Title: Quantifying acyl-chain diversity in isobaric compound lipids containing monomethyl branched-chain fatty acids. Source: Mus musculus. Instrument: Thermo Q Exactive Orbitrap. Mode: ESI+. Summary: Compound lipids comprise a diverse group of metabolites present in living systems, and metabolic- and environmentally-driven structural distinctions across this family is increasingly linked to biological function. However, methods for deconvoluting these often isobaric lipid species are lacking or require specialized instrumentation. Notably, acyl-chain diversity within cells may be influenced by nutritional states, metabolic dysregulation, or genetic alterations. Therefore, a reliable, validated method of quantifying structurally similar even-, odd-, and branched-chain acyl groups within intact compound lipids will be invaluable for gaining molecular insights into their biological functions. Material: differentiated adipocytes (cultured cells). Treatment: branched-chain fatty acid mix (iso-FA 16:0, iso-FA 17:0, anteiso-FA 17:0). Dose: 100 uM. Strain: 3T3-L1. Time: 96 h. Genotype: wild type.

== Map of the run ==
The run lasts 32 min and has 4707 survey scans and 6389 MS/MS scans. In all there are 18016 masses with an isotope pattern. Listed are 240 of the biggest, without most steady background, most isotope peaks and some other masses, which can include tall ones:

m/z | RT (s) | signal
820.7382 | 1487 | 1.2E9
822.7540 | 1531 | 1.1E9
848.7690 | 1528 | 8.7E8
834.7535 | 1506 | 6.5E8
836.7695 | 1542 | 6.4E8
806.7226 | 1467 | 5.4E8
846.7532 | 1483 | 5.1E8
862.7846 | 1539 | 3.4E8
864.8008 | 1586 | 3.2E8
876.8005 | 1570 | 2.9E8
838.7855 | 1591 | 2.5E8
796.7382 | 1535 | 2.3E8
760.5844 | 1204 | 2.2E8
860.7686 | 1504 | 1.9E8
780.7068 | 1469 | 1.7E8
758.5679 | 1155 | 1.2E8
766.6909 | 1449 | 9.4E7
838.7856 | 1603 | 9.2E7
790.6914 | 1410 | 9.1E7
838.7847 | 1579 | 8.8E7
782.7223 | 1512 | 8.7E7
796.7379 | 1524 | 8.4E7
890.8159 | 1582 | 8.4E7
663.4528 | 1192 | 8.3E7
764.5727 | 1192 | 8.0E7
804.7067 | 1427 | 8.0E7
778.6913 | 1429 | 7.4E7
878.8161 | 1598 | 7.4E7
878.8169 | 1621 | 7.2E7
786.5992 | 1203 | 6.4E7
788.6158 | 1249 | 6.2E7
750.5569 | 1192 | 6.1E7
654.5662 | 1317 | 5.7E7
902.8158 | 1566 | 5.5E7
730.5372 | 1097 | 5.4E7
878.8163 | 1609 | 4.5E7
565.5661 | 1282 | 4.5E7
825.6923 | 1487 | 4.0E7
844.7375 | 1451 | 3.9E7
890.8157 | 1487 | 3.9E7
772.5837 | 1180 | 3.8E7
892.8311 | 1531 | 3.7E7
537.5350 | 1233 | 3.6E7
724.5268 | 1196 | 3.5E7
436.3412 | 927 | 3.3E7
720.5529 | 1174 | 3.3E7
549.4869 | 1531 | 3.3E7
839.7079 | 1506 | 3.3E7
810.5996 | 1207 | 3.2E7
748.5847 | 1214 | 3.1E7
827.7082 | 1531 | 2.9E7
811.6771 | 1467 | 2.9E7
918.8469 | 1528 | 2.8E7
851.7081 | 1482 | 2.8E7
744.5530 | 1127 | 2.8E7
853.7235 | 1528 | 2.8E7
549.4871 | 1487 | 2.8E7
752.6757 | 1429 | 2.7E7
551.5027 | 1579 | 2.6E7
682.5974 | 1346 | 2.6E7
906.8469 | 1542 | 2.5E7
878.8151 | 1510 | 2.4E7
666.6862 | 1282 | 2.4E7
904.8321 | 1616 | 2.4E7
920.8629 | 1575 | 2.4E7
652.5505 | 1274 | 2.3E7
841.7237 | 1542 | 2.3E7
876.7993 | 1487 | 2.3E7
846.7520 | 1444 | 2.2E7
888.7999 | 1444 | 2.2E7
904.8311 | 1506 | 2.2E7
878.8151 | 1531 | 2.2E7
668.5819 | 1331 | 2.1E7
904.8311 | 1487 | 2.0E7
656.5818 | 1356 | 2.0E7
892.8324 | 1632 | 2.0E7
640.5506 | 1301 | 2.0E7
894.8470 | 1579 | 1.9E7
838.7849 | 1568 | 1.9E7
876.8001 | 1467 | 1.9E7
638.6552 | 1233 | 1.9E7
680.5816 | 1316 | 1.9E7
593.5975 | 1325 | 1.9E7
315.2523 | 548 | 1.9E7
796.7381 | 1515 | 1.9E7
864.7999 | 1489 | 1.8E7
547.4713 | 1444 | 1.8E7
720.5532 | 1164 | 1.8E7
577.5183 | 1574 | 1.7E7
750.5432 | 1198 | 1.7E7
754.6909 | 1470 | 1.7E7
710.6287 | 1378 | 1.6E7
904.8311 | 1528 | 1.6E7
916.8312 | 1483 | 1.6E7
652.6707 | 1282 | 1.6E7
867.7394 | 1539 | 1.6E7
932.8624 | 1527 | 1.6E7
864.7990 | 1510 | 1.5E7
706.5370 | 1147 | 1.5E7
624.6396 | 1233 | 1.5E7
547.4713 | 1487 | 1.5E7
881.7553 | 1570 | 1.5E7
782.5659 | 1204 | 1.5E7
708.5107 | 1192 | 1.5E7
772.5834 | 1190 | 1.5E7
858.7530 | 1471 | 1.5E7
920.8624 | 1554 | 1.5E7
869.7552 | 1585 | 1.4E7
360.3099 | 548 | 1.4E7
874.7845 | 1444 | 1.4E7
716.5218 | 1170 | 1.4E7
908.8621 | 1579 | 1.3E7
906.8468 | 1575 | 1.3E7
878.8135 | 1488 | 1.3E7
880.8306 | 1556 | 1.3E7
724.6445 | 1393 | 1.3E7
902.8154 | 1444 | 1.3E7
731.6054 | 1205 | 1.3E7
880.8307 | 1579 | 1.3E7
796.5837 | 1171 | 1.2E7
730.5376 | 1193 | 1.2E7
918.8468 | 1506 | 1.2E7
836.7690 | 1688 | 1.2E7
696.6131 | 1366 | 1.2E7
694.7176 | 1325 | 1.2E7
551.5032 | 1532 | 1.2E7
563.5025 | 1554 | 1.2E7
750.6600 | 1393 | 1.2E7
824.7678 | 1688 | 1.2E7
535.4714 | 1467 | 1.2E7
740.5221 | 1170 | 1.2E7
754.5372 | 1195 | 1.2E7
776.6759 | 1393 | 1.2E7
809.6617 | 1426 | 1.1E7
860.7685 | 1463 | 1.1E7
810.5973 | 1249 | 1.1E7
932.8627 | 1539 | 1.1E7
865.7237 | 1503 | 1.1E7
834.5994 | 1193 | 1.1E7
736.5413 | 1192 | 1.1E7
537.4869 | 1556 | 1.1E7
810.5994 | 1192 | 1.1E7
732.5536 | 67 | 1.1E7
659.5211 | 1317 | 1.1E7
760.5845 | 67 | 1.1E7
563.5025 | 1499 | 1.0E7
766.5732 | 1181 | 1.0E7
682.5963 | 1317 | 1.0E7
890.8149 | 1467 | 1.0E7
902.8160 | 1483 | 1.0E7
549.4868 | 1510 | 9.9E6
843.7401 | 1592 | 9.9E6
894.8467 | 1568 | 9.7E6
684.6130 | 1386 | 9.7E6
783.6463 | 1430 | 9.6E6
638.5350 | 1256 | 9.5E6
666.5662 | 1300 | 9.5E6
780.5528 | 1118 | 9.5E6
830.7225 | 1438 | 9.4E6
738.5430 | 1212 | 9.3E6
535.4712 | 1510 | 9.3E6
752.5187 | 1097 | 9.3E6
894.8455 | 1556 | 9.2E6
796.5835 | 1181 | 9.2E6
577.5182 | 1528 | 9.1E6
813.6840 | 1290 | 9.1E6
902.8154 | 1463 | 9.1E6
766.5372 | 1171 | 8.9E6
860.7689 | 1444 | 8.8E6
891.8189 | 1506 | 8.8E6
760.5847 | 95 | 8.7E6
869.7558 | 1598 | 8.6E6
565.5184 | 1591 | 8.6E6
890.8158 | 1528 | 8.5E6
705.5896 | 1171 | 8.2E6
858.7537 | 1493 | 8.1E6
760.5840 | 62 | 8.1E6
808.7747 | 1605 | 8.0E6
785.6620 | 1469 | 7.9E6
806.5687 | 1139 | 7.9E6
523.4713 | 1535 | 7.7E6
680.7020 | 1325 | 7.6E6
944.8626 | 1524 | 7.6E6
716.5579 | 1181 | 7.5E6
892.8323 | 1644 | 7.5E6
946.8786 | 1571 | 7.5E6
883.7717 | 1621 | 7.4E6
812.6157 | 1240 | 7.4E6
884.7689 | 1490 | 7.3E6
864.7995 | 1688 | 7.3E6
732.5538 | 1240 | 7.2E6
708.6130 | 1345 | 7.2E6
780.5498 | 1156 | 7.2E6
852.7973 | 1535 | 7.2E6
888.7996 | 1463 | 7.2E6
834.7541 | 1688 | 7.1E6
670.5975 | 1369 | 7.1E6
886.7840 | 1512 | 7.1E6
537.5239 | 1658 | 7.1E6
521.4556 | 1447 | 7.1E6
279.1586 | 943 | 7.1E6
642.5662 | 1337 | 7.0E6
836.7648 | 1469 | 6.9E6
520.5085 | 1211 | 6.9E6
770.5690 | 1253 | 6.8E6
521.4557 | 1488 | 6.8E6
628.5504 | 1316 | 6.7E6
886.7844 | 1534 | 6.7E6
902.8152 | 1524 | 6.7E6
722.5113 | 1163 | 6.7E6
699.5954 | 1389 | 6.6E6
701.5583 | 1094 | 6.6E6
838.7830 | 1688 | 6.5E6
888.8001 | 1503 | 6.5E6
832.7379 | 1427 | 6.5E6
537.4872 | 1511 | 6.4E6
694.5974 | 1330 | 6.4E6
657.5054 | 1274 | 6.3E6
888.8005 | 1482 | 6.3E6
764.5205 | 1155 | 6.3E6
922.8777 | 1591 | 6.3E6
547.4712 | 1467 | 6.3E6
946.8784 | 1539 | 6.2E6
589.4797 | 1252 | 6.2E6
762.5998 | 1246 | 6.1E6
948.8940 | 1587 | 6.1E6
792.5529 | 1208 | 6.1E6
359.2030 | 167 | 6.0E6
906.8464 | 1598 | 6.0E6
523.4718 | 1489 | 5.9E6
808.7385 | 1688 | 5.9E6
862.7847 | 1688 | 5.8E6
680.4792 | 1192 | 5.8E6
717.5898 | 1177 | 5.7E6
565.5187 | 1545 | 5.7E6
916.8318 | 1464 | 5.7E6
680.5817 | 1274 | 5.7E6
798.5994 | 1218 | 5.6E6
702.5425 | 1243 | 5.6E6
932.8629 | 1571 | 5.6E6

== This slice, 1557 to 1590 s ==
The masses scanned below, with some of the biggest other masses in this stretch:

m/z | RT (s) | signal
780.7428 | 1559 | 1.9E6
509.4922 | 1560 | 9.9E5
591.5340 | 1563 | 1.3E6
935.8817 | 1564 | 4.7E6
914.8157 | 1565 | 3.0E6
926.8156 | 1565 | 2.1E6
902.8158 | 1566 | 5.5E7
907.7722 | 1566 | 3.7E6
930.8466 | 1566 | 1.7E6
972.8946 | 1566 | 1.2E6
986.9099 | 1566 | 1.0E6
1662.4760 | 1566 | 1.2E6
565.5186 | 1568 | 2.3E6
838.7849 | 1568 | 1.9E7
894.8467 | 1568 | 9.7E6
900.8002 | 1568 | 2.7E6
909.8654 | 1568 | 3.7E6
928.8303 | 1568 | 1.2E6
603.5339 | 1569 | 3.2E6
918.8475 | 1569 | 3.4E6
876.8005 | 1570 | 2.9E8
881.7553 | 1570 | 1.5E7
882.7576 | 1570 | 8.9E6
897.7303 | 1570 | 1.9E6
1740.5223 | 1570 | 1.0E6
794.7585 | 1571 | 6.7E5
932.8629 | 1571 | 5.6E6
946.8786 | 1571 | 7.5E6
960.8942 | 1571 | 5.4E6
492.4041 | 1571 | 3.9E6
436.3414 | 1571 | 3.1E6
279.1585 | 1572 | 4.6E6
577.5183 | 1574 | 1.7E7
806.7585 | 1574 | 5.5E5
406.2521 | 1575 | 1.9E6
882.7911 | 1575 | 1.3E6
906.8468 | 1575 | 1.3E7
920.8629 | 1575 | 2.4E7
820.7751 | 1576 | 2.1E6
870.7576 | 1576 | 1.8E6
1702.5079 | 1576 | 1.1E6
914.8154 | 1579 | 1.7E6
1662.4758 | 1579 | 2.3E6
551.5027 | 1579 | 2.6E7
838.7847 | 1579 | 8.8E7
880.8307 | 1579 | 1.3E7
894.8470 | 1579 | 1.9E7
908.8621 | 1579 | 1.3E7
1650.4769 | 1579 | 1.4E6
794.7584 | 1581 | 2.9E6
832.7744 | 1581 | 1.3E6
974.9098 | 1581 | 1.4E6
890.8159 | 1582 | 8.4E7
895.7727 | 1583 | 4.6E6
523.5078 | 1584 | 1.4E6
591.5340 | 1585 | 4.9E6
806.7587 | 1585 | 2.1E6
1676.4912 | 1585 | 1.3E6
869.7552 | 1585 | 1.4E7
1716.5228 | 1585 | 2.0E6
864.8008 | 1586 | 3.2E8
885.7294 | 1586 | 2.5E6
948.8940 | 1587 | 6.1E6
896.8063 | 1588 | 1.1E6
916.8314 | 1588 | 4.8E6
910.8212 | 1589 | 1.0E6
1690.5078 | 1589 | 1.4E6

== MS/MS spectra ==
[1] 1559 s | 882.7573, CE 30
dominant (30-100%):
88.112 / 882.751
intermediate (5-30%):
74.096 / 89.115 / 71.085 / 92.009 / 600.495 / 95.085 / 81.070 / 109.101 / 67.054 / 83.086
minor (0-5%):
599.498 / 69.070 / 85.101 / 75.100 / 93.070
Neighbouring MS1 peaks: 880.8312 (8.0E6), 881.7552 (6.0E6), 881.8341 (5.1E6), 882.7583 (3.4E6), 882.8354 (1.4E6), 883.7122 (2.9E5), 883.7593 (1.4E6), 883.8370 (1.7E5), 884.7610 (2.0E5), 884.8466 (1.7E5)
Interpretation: Best ion formula, uncertain: C55H102NaO6+. The selected precursor is its M+1 isotope peak.

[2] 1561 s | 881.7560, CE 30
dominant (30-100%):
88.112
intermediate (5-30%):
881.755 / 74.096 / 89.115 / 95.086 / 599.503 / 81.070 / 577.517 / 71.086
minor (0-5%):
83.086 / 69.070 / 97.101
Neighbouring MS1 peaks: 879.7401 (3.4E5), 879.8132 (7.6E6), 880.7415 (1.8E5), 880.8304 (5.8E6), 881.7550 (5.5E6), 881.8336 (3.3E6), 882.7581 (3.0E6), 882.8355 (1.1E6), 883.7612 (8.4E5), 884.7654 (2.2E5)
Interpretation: Best ion formula, uncertain: C55H102NaO6+. Much of the strong signal is not assigned to this ion.

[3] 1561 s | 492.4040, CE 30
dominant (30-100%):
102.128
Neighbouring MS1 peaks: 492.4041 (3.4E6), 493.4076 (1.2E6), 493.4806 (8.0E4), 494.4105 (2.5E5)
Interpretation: Best ion formula, uncertain: C30H54NO4+. Confidence 0.81.

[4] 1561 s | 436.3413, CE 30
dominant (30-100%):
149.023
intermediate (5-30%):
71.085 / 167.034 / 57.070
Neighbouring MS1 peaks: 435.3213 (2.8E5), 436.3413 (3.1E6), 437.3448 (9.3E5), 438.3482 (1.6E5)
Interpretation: Likely formula C26H42O4 ([M+NH4]+, ion C26H46NO4+). Confidence 0.92.
Annotated peaks:
m/z 57.070 C4H9+
m/z 71.085 C5H11+
m/z 149.023 C8H5O3+
m/z 167.034 C8H7O4+
Chance of each structure for C26H42O4 [M+NH4]+:
0.11 Dinonyl phthalate, CCCCCCCCCOC(=O)c1ccccc1C(=O)OCCCCCCCCC
0.05 Octyl decyl phthalate, CCCCCCCCCCOC(=O)c1ccccc1C(=O)OCCCCCCCC
0.04 1-O-heptyl 2-O-undecyl benzene-1,2-dicarboxylate, CCCCCCCCCCCOC(=O)c1ccccc1C(=O)OCCCCCCC
0.03 bis(2-ethylheptyl) benzene-1,2-dicarboxylate, CCCCCC(CC)COC(=O)c1ccccc1C(=O)OCC(CC)CCCCC
0.77 none of these

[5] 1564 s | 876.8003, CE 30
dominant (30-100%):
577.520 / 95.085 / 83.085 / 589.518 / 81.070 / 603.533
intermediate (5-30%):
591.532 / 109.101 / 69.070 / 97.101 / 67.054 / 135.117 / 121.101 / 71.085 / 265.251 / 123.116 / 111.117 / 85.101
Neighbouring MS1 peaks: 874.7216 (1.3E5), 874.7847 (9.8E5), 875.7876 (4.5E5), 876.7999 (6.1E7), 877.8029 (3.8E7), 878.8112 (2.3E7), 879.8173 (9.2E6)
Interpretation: Elutes with scan 2, and the two masses fit one molecule, C55H102O6, as [M+Na]+ there and [M+NH4]+ here. Lipid: TG 52:2 (C55H102O6, [M+NH4]+). Only the total of carbons and double bonds is known.
Annotated peaks:
m/z 67.054 C5H7+
m/z 69.070 C5H9+
m/z 71.085 C5H11+
m/z 81.070 C6H9+
m/z 83.085 C6H11+
m/z 85.101 C6H13+
m/z 95.085 C7H11+
m/z 97.101 C7H13+
m/z 109.101 C8H13+
m/z 111.117 C8H15+
m/z 121.101 C9H13+
m/z 123.116 C9H15+
m/z 135.117 C10H15+
m/z 265.251 C18H33O+
m/z 589.518 C38H69O4+
m/z 591.532 C38H71O4+
m/z 603.533 C39H71O4+

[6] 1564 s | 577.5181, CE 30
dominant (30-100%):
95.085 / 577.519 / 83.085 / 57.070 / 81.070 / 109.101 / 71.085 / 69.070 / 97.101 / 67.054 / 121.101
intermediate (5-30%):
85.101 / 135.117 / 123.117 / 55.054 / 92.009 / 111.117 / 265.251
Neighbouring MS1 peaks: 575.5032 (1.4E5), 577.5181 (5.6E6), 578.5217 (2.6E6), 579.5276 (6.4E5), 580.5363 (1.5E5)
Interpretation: Composition C37H69O4+; not identified further. Confidence 1.00. Class: Glycerolipids.
Annotated peaks:
m/z 55.054 C4H7+
m/z 57.070 C4H9+
m/z 67.054 C5H7+
m/z 69.070 C5H9+
m/z 71.085 C5H11+
m/z 81.070 C6H9+
m/z 83.085 C6H11+
m/z 85.101 C6H13+
m/z 95.085 C7H11+
m/z 97.101 C7H13+
m/z 109.101 C8H13+
m/z 111.117 C8H15+
m/z 121.101 C9H13+
m/z 123.117 C9H15+
m/z 135.117 C10H15+
m/z 265.251 C18H33O+
m/z 577.519 C37H69O4+ precursor

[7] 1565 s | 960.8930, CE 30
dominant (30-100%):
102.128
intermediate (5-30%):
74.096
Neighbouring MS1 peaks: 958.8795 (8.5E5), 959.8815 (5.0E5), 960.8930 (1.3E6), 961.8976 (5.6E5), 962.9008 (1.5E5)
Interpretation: Best ion formula, uncertain: C61H118NO6+. Confidence 0.59.

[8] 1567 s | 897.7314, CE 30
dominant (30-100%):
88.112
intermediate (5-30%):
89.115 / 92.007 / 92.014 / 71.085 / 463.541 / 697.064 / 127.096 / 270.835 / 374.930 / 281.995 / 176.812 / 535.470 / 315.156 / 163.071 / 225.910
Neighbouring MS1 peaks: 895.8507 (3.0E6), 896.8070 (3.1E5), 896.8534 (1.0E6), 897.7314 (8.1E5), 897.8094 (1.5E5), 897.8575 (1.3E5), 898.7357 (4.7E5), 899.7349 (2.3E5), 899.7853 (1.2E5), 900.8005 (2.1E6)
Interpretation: Comes out with scan 5, and the two masses fit one molecule, C55H102O6, as [M+NH4]+ there and [M+K]+ here. That would make the ion C55H102KO6+.

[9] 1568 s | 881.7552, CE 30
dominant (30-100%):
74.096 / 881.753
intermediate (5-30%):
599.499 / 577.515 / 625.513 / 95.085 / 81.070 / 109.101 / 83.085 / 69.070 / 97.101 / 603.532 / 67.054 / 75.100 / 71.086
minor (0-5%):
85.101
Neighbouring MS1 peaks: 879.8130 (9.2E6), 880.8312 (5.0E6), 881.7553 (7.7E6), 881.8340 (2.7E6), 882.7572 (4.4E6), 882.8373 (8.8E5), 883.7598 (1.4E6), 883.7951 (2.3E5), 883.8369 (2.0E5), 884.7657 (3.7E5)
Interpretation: Appears at about the same time as scan 5, and together they fit one molecule, C55H102O6, as [M+NH4]+ there and [M+Na]+ here. The ion is then C55H102NaO6+.

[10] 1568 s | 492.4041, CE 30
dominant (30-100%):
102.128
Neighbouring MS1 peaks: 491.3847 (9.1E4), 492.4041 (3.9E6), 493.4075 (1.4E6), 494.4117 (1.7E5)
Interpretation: Best ion formula, uncertain: C30H54NO4+. Confidence 0.81.

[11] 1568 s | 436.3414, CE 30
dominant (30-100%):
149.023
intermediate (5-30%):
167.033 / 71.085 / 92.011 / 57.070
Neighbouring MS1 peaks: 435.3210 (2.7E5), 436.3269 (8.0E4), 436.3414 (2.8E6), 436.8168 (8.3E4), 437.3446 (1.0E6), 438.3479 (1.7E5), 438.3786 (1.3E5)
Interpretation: Likely formula C26H42O4 ([M+NH4]+, ion C26H46NO4+). Confidence 0.92.
Annotated peaks:
m/z 57.070 C4H9+
m/z 71.085 C5H11+
m/z 149.023 C8H5O3+
m/z 167.033 C8H7O4+
Chance of each structure for C26H42O4 [M+NH4]+:
0.11 Dinonyl phthalate, CCCCCCCCCOC(=O)c1ccccc1C(=O)OCCCCCCCCC
0.05 Octyl decyl phthalate, CCCCCCCCCCOC(=O)c1ccccc1C(=O)OCCCCCCCC
0.04 1-O-heptyl 2-O-undecyl benzene-1,2-dicarboxylate, CCCCCCCCCCCOC(=O)c1ccccc1C(=O)OCCCCCCC
0.03 bis(2-ethylheptyl) benzene-1,2-dicarboxylate, CCCCCC(CC)COC(=O)c1ccccc1C(=O)OCC(CC)CCCCC
0.77 none of these

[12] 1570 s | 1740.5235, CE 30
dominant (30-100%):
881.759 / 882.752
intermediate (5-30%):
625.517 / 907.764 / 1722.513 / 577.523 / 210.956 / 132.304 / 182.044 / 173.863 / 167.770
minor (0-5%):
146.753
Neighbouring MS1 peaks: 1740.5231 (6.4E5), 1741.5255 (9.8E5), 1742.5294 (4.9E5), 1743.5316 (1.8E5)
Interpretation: Comes out with scan 5, and the two masses fit one molecule, C55H102O6, as [M+NH4]+ there and [2M+Na]+ here. That would make the ion C110H204NaO12+.

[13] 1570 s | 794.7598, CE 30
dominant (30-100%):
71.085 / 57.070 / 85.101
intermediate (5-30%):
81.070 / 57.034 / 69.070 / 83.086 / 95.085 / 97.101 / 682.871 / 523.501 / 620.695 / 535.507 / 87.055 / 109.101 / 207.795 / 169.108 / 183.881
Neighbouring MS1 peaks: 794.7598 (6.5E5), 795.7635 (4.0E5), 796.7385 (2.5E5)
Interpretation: Likely formula C50H96O5 ([M+NH4]+, ion C50H100NO5+). Confidence 0.94. Class: Glycerolipids.
Annotated peaks:
m/z 57.034 C3H5O+
m/z 57.070 C4H9+
m/z 69.070 C5H9+
m/z 71.085 C5H11+
m/z 81.070 C6H9+
m/z 83.086 C6H11+
m/z 85.101 C6H13+
m/z 95.085 C7H11+
m/z 97.101 C7H13+
m/z 109.101 C8H13+
m/z 535.507 C35H67O3+

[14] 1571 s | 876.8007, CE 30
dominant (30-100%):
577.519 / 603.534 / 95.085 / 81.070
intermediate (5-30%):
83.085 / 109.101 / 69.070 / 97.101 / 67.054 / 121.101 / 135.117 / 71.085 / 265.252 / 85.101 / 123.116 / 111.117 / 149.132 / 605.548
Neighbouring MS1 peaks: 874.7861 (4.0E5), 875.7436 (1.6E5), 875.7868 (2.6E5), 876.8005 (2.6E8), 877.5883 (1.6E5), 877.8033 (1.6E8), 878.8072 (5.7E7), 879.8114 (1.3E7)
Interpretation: Comes out with scan 2, and the two masses fit one molecule, C55H102O6, as [M+Na]+ there and [M+NH4]+ here. Level 3: TG 52:2 | C55H102O6 | [M+NH4]+.
Annotated peaks:
m/z 67.054 C5H7+
m/z 69.070 C5H9+
m/z 71.085 C5H11+
m/z 81.070 C6H9+
m/z 83.085 C6H11+
m/z 85.101 C6H13+
m/z 95.085 C7H11+
m/z 97.101 C7H13+
m/z 109.101 C8H13+
m/z 111.117 C8H15+
m/z 121.101 C9H13+
m/z 123.116 C9H15+
m/z 135.117 C10H15+
m/z 149.132 C11H17+
m/z 265.252 C18H33O+
m/z 577.519 C37H69O4+
m/z 603.534 C39H71O4+
m/z 605.548 C39H73O4+

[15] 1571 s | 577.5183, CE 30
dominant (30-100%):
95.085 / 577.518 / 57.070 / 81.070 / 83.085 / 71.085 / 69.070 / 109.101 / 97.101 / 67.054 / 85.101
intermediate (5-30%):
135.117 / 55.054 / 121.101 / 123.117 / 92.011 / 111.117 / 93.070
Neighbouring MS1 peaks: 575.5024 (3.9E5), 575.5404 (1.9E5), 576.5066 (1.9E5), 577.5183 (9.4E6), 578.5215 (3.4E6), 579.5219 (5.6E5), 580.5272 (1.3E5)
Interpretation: Composition C37H69O4+; not identified further. Confidence 1.00.
Annotated peaks:
m/z 55.054 C4H7+
m/z 57.070 C4H9+
m/z 67.054 C5H7+
m/z 69.070 C5H9+
m/z 71.085 C5H11+
m/z 81.070 C6H9+
m/z 83.085 C6H11+
m/z 85.101 C6H13+
m/z 93.070 C7H9+
m/z 95.085 C7H11+
m/z 97.101 C7H13+
m/z 109.101 C8H13+
m/z 111.117 C8H15+
m/z 121.101 C9H13+
m/z 123.117 C9H15+
m/z 135.117 C10H15+
m/z 577.518 C37H69O4+ precursor

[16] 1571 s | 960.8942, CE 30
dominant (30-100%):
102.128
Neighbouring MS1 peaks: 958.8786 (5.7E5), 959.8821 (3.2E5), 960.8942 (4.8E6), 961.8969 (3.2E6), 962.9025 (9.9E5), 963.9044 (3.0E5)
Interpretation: Best ion formula, uncertain: C61H118NO6+. Confidence 0.89.

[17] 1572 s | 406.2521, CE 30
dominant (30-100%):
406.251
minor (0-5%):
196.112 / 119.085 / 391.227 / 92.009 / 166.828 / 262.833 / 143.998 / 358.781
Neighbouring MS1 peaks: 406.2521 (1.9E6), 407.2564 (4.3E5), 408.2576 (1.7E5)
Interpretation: Tentatively diAMS, CC(C)(c1ccccc1)c1ccc(Nc2ccc(C(C)(C)c3ccccc3)cc2)cc1 (C30H31N, [M+H]+).

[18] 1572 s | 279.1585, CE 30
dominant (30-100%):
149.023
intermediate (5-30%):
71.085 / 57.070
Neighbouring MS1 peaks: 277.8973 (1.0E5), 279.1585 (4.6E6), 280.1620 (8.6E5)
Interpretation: Tentatively MEHP, CCCCC(CC)COC(=O)c1ccccc1C(=O)O (C16H22O4, [M+H]+). Confidence 0.66.
Annotated peaks:
m/z 57.070 C4H9+
m/z 71.085 C5H11+
m/z 149.023 C8H5O3+
Chance of each structure for C16H22O4 [M+H]+:
0.66 MEHP, CCCCC(CC)COC(=O)c1ccccc1C(=O)O
0.04 Octyl hydrogen phthalate, CCCCCCCCOC(=O)c1ccccc1C(=O)O
0.30 none of these

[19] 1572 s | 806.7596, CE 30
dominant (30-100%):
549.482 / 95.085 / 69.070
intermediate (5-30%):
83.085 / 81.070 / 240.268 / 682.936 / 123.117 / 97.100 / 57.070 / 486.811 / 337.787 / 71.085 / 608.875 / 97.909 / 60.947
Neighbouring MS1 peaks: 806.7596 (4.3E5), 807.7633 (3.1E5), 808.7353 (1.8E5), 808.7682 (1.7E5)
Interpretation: Best ion formula, uncertain: C51H100NO5+. Confidence 0.77.
Annotated peaks:
m/z 57.070 C4H9+
m/z 69.070 C5H9+
m/z 71.085 C5H11+
m/z 81.070 C6H9+
m/z 83.085 C6H11+
m/z 95.085 C7H11+
m/z 97.100 C7H13+
m/z 123.117 C9H15+
m/z 240.268 C16H34N+

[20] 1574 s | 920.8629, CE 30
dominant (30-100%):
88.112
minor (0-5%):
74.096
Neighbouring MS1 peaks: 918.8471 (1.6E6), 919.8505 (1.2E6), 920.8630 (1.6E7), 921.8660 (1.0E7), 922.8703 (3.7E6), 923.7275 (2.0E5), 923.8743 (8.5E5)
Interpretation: Composition C58H114NO6+; not identified further. Confidence 0.93.

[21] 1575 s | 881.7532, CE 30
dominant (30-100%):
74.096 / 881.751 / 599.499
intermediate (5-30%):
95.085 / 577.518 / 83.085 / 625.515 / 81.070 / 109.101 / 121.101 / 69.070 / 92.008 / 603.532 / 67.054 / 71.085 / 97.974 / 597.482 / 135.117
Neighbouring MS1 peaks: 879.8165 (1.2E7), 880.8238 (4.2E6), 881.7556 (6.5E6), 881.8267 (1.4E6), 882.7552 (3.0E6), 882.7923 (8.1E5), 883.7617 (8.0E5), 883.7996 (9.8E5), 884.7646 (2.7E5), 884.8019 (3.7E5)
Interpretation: Comes out with scan 5, and together they fit one molecule, C55H102O6, as [M+NH4]+ there and [M+Na]+ here. That would make the ion C55H102NaO6+.
Annotated peaks:
m/z 67.054 C5H7+
m/z 69.070 C5H9+
m/z 71.085 C5H11+
m/z 81.070 C6H9+
m/z 83.085 C6H11+
m/z 95.085 C7H11+
m/z 109.101 C8H13+
m/z 121.101 C9H13+
m/z 135.117 C10H15+
m/z 577.518 C37H69O4+
m/z 597.482 C37H66NaO4+
m/z 599.499 C37H68NaO4+
m/z 625.515 C39H70NaO4+
m/z 881.751 C55H102NaO6+ precursor

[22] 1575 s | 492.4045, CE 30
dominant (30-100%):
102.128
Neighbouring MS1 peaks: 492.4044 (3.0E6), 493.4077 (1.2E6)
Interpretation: Best ion formula, uncertain: C30H54NO4+. Confidence 0.81.

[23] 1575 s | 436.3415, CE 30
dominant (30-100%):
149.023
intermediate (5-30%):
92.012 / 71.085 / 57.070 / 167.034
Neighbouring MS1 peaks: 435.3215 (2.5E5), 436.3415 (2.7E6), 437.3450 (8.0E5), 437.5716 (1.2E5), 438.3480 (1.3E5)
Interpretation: Likely formula C26H42O4 ([M+NH4]+, ion C26H46NO4+). Confidence 0.91.
Annotated peaks:
m/z 57.070 C4H9+
m/z 71.085 C5H11+
m/z 149.023 C8H5O3+
m/z 167.034 C8H7O4+
Chance of each structure for C26H42O4 [M+NH4]+:
0.11 Dinonyl phthalate, CCCCCCCCCOC(=O)c1ccccc1C(=O)OCCCCCCCCC
0.05 Octyl decyl phthalate, CCCCCCCCCCOC(=O)c1ccccc1C(=O)OCCCCCCCC
0.04 1-O-heptyl 2-O-undecyl benzene-1,2-dicarboxylate, CCCCCCCCCCCOC(=O)c1ccccc1C(=O)OCCCCCCC
0.03 bis(2-ethylheptyl) benzene-1,2-dicarboxylate, CCCCCC(CC)COC(=O)c1ccccc1C(=O)OCC(CC)CCCCC
0.77 none of these

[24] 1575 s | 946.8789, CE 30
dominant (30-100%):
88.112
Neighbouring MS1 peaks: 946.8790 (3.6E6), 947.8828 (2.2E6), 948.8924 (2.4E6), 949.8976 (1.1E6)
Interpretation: Best ion formula, uncertain: C60H116NO6+. Confidence 0.82.

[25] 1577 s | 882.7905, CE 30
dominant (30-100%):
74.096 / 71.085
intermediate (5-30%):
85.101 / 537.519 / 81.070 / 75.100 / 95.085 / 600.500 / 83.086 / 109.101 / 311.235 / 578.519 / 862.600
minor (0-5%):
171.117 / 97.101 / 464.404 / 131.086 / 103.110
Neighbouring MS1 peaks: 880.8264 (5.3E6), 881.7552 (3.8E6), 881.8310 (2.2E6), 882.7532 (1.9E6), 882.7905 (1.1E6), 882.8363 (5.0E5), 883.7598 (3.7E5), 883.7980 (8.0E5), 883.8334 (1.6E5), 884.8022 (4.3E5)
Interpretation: Best ion formula, uncertain: C57H104NO5+. This scan alone may not settle the call. Confidence 0.90. The spectrum may be mixed.
Annotated peaks:
m/z 71.085 C5H11+
m/z 81.070 C6H9+
m/z 83.086 C6H11+
m/z 85.101 C6H13+
m/z 95.085 C7H11+
m/z 97.101 C7H13+
m/z 109.101 C8H13+
m/z 131.086 C10H11+
m/z 171.117 C13H15+
m/z 311.235 C22H31O+

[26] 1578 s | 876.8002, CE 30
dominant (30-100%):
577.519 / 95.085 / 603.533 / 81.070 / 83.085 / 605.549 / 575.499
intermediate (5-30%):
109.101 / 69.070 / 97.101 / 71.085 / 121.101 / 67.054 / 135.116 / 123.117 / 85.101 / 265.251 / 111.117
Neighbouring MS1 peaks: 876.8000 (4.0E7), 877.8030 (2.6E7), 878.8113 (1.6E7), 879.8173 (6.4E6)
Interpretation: This mass peaks at the same time as that of scan 2, and the two masses fit one molecule, C55H102O6, as [M+Na]+ there and [M+NH4]+ here. Lipid: TG 52:2 (C55H102O6, [M+NH4]+).
Annotated peaks:
m/z 67.054 C5H7+
m/z 69.070 C5H9+
m/z 71.085 C5H11+
m/z 81.070 C6H9+
m/z 83.085 C6H11+
m/z 85.101 C6H13+
m/z 95.085 C7H11+
m/z 97.101 C7H13+
m/z 109.101 C8H13+
m/z 111.117 C8H15+
m/z 121.101 C9H13+
m/z 123.117 C9H15+
m/z 135.116 C10H15+
m/z 577.519 C37H69O4+
m/z 603.533 C39H71O4+
m/z 605.549 C39H73O4+

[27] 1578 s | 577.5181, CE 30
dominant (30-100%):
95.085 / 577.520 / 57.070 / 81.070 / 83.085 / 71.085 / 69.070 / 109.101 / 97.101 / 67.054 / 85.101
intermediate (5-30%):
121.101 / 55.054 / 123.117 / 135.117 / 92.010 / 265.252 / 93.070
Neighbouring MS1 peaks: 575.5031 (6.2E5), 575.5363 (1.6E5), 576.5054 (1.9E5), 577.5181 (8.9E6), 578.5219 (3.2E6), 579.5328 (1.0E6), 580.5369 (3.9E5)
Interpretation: Composition C37H69O4+; not identified further. Confidence 1.00. Class: Glycerolipids.
Annotated peaks:
m/z 55.054 C4H7+
m/z 57.070 C4H9+
m/z 67.054 C5H7+
m/z 69.070 C5H9+
m/z 71.085 C5H11+
m/z 81.070 C6H9+
m/z 83.085 C6H11+
m/z 85.101 C6H13+
m/z 93.070 C7H9+
m/z 95.085 C7H11+
m/z 97.101 C7H13+
m/z 109.101 C8H13+
m/z 121.101 C9H13+
m/z 123.117 C9H15+
m/z 135.117 C10H15+
m/z 265.252 C18H33O+
m/z 577.520 C37H69O4+ precursor

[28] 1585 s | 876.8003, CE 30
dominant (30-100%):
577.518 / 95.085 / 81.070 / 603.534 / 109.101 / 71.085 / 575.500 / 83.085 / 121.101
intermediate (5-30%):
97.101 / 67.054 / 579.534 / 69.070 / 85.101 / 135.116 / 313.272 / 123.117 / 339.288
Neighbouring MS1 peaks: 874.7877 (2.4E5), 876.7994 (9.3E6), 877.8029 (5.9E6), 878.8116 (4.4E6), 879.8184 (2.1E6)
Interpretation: This mass peaks at the same time as that of scan 2, and together they fit one molecule, C55H102O6, as [M+Na]+ there and [M+NH4]+ here. Lipid: TG 52:2 (C55H102O6, [M+NH4]+). Sum composition; the individual chains are not resolved.
Annotated peaks:
m/z 67.054 C5H7+
m/z 69.070 C5H9+
m/z 71.085 C5H11+
m/z 81.070 C6H9+
m/z 83.085 C6H11+
m/z 85.101 C6H13+
m/z 95.085 C7H11+
m/z 97.101 C7H13+
m/z 109.101 C8H13+
m/z 121.101 C9H13+
m/z 123.117 C9H15+
m/z 135.116 C10H15+
m/z 313.272 C19H37O3+
m/z 339.288 C21H39O3+
m/z 577.518 C37H69O4+
m/z 579.534 C37H71O4+
m/z 603.534 C39H71O4+

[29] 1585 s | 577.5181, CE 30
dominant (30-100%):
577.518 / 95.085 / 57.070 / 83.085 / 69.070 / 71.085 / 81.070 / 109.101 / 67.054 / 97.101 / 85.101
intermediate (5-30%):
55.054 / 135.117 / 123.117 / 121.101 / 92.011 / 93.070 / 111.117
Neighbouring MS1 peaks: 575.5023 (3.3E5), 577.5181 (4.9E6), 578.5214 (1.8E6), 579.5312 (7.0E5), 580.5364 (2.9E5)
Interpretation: Composition C37H69O4+; not identified further. Confidence 1.00. Class: Glycerolipids.
Annotated peaks:
m/z 55.054 C4H7+
m/z 57.070 C4H9+
m/z 67.054 C5H7+
m/z 69.070 C5H9+
m/z 71.085 C5H11+
m/z 81.070 C6H9+
m/z 83.085 C6H11+
m/z 85.101 C6H13+
m/z 93.070 C7H9+
m/z 95.085 C7H11+
m/z 97.101 C7H13+
m/z 109.101 C8H13+
m/z 111.117 C8H15+
m/z 121.101 C9H13+
m/z 123.117 C9H15+
m/z 135.117 C10H15+
m/z 577.518 C37H69O4+ precursor

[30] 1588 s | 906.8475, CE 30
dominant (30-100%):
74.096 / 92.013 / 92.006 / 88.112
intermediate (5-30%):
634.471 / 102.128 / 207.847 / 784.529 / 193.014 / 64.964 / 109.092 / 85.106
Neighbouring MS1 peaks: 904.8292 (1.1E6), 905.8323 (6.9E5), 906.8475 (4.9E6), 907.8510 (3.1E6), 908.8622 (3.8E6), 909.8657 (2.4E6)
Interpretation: Composition C57H112NO6+; not identified further. Confidence 0.90.

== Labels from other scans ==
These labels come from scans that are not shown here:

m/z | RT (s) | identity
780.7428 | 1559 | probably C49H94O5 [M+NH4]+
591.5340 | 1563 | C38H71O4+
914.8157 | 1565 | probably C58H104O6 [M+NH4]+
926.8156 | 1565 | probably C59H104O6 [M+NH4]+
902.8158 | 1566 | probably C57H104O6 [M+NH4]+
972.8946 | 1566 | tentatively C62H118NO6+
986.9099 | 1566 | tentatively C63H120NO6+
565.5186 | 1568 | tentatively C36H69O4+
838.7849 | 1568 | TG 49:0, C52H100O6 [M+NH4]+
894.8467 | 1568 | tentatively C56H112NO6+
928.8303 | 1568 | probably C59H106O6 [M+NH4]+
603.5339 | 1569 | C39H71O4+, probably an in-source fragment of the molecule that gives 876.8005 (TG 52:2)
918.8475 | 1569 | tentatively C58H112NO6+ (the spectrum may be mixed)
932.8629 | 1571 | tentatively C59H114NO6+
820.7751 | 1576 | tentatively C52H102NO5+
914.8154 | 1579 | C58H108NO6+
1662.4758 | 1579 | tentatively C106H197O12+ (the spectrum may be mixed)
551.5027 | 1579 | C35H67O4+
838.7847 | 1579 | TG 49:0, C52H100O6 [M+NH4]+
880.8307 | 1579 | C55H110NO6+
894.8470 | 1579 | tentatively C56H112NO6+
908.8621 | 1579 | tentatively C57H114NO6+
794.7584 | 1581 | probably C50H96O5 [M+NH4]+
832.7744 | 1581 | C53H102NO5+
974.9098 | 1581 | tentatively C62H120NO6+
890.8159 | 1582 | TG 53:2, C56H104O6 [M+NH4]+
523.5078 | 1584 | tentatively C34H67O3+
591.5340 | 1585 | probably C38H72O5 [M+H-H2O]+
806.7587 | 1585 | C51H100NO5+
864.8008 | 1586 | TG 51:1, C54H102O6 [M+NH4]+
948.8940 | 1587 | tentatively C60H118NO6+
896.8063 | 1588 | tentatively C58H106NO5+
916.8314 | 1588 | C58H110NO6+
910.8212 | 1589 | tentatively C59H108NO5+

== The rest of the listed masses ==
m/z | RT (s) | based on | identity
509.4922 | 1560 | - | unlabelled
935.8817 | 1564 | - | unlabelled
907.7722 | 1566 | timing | probably [M+Na]+ of the molecule that gives 902.8158 (C57H104O6)
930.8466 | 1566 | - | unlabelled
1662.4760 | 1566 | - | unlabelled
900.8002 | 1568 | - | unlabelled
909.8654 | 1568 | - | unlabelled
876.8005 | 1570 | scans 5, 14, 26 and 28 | TG 52:2, C55H102O6 [M+NH4]+
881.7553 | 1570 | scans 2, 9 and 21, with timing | probably [M+Na]+ of the molecule that gives 876.8005 (TG 52:2)
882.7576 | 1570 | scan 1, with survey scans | probably an isotope peak of 881.7553
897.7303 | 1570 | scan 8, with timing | probably [M+K]+ of the molecule that gives 876.8005 (TG 52:2)
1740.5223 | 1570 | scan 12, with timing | probably [2M+Na]+ of the molecule that gives 876.8005 (TG 52:2)
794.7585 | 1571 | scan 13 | probably C50H96O5 [M+NH4]+
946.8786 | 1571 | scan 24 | tentatively C60H116NO6+
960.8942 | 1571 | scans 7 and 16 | tentatively C61H118NO6+
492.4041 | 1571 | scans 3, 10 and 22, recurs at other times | tentatively C30H54NO4+ (perhaps background, or a peak's tail)
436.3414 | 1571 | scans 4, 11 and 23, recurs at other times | probably C26H42O4 [M+NH4]+ (perhaps background, or a peak's tail)
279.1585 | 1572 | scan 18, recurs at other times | tentatively MEHP, C16H22O4 [M+H]+, usually a lab contaminant (perhaps background, or a peak's tail)
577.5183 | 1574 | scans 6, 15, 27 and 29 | C37H69O4+
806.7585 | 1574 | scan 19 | tentatively C51H100NO5+
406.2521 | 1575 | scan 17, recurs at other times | tentatively diAMS, C30H31N [M+H]+, usually a lab contaminant (perhaps background, or a peak's tail)
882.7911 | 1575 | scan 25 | tentatively C57H104NO5+ (the spectrum may be mixed)
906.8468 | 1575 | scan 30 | C57H112NO6+
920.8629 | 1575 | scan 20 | C58H114NO6+
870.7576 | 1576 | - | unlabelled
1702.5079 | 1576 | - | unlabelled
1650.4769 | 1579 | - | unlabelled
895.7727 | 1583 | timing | probably [M+Na]+ of the molecule that gives 890.8159 (TG 53:2)
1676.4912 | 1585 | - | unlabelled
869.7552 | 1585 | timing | probably [M+Na]+ of the molecule that gives 864.8008 (TG 51:1)
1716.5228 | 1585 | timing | probably [2M+Na]+ of the molecule that gives 864.8008 (TG 51:1)
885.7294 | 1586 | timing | probably [M+K]+ of the molecule that gives 864.8008 (TG 51:1)
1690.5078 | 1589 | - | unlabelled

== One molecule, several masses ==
- At 1566 s, 2 masses probably come from one molecule, C57H104O6: 902.8158 [M+NH4]+ and 907.7722 [M+Na]+.
- At 1570 s, 5 masses probably come from one molecule, TG 52:2 (C55H102O6): 876.8005 [M+NH4]+, 881.7553 [M+Na]+, 897.7303 [M+K]+, 1740.5223 [2M+Na]+ and 603.5339 fragment.
- At 1582 s, 2 masses probably come from one molecule, TG 53:2 (C56H104O6): 890.8159 [M+NH4]+ and 895.7727 [M+Na]+.
- At 1586 s, 4 masses probably come from one molecule, TG 51:1 (C54H102O6): 864.8008 [M+NH4]+, 869.7552 [M+Na]+, 885.7294 [M+K]+ and 1716.5228 [2M+Na]+.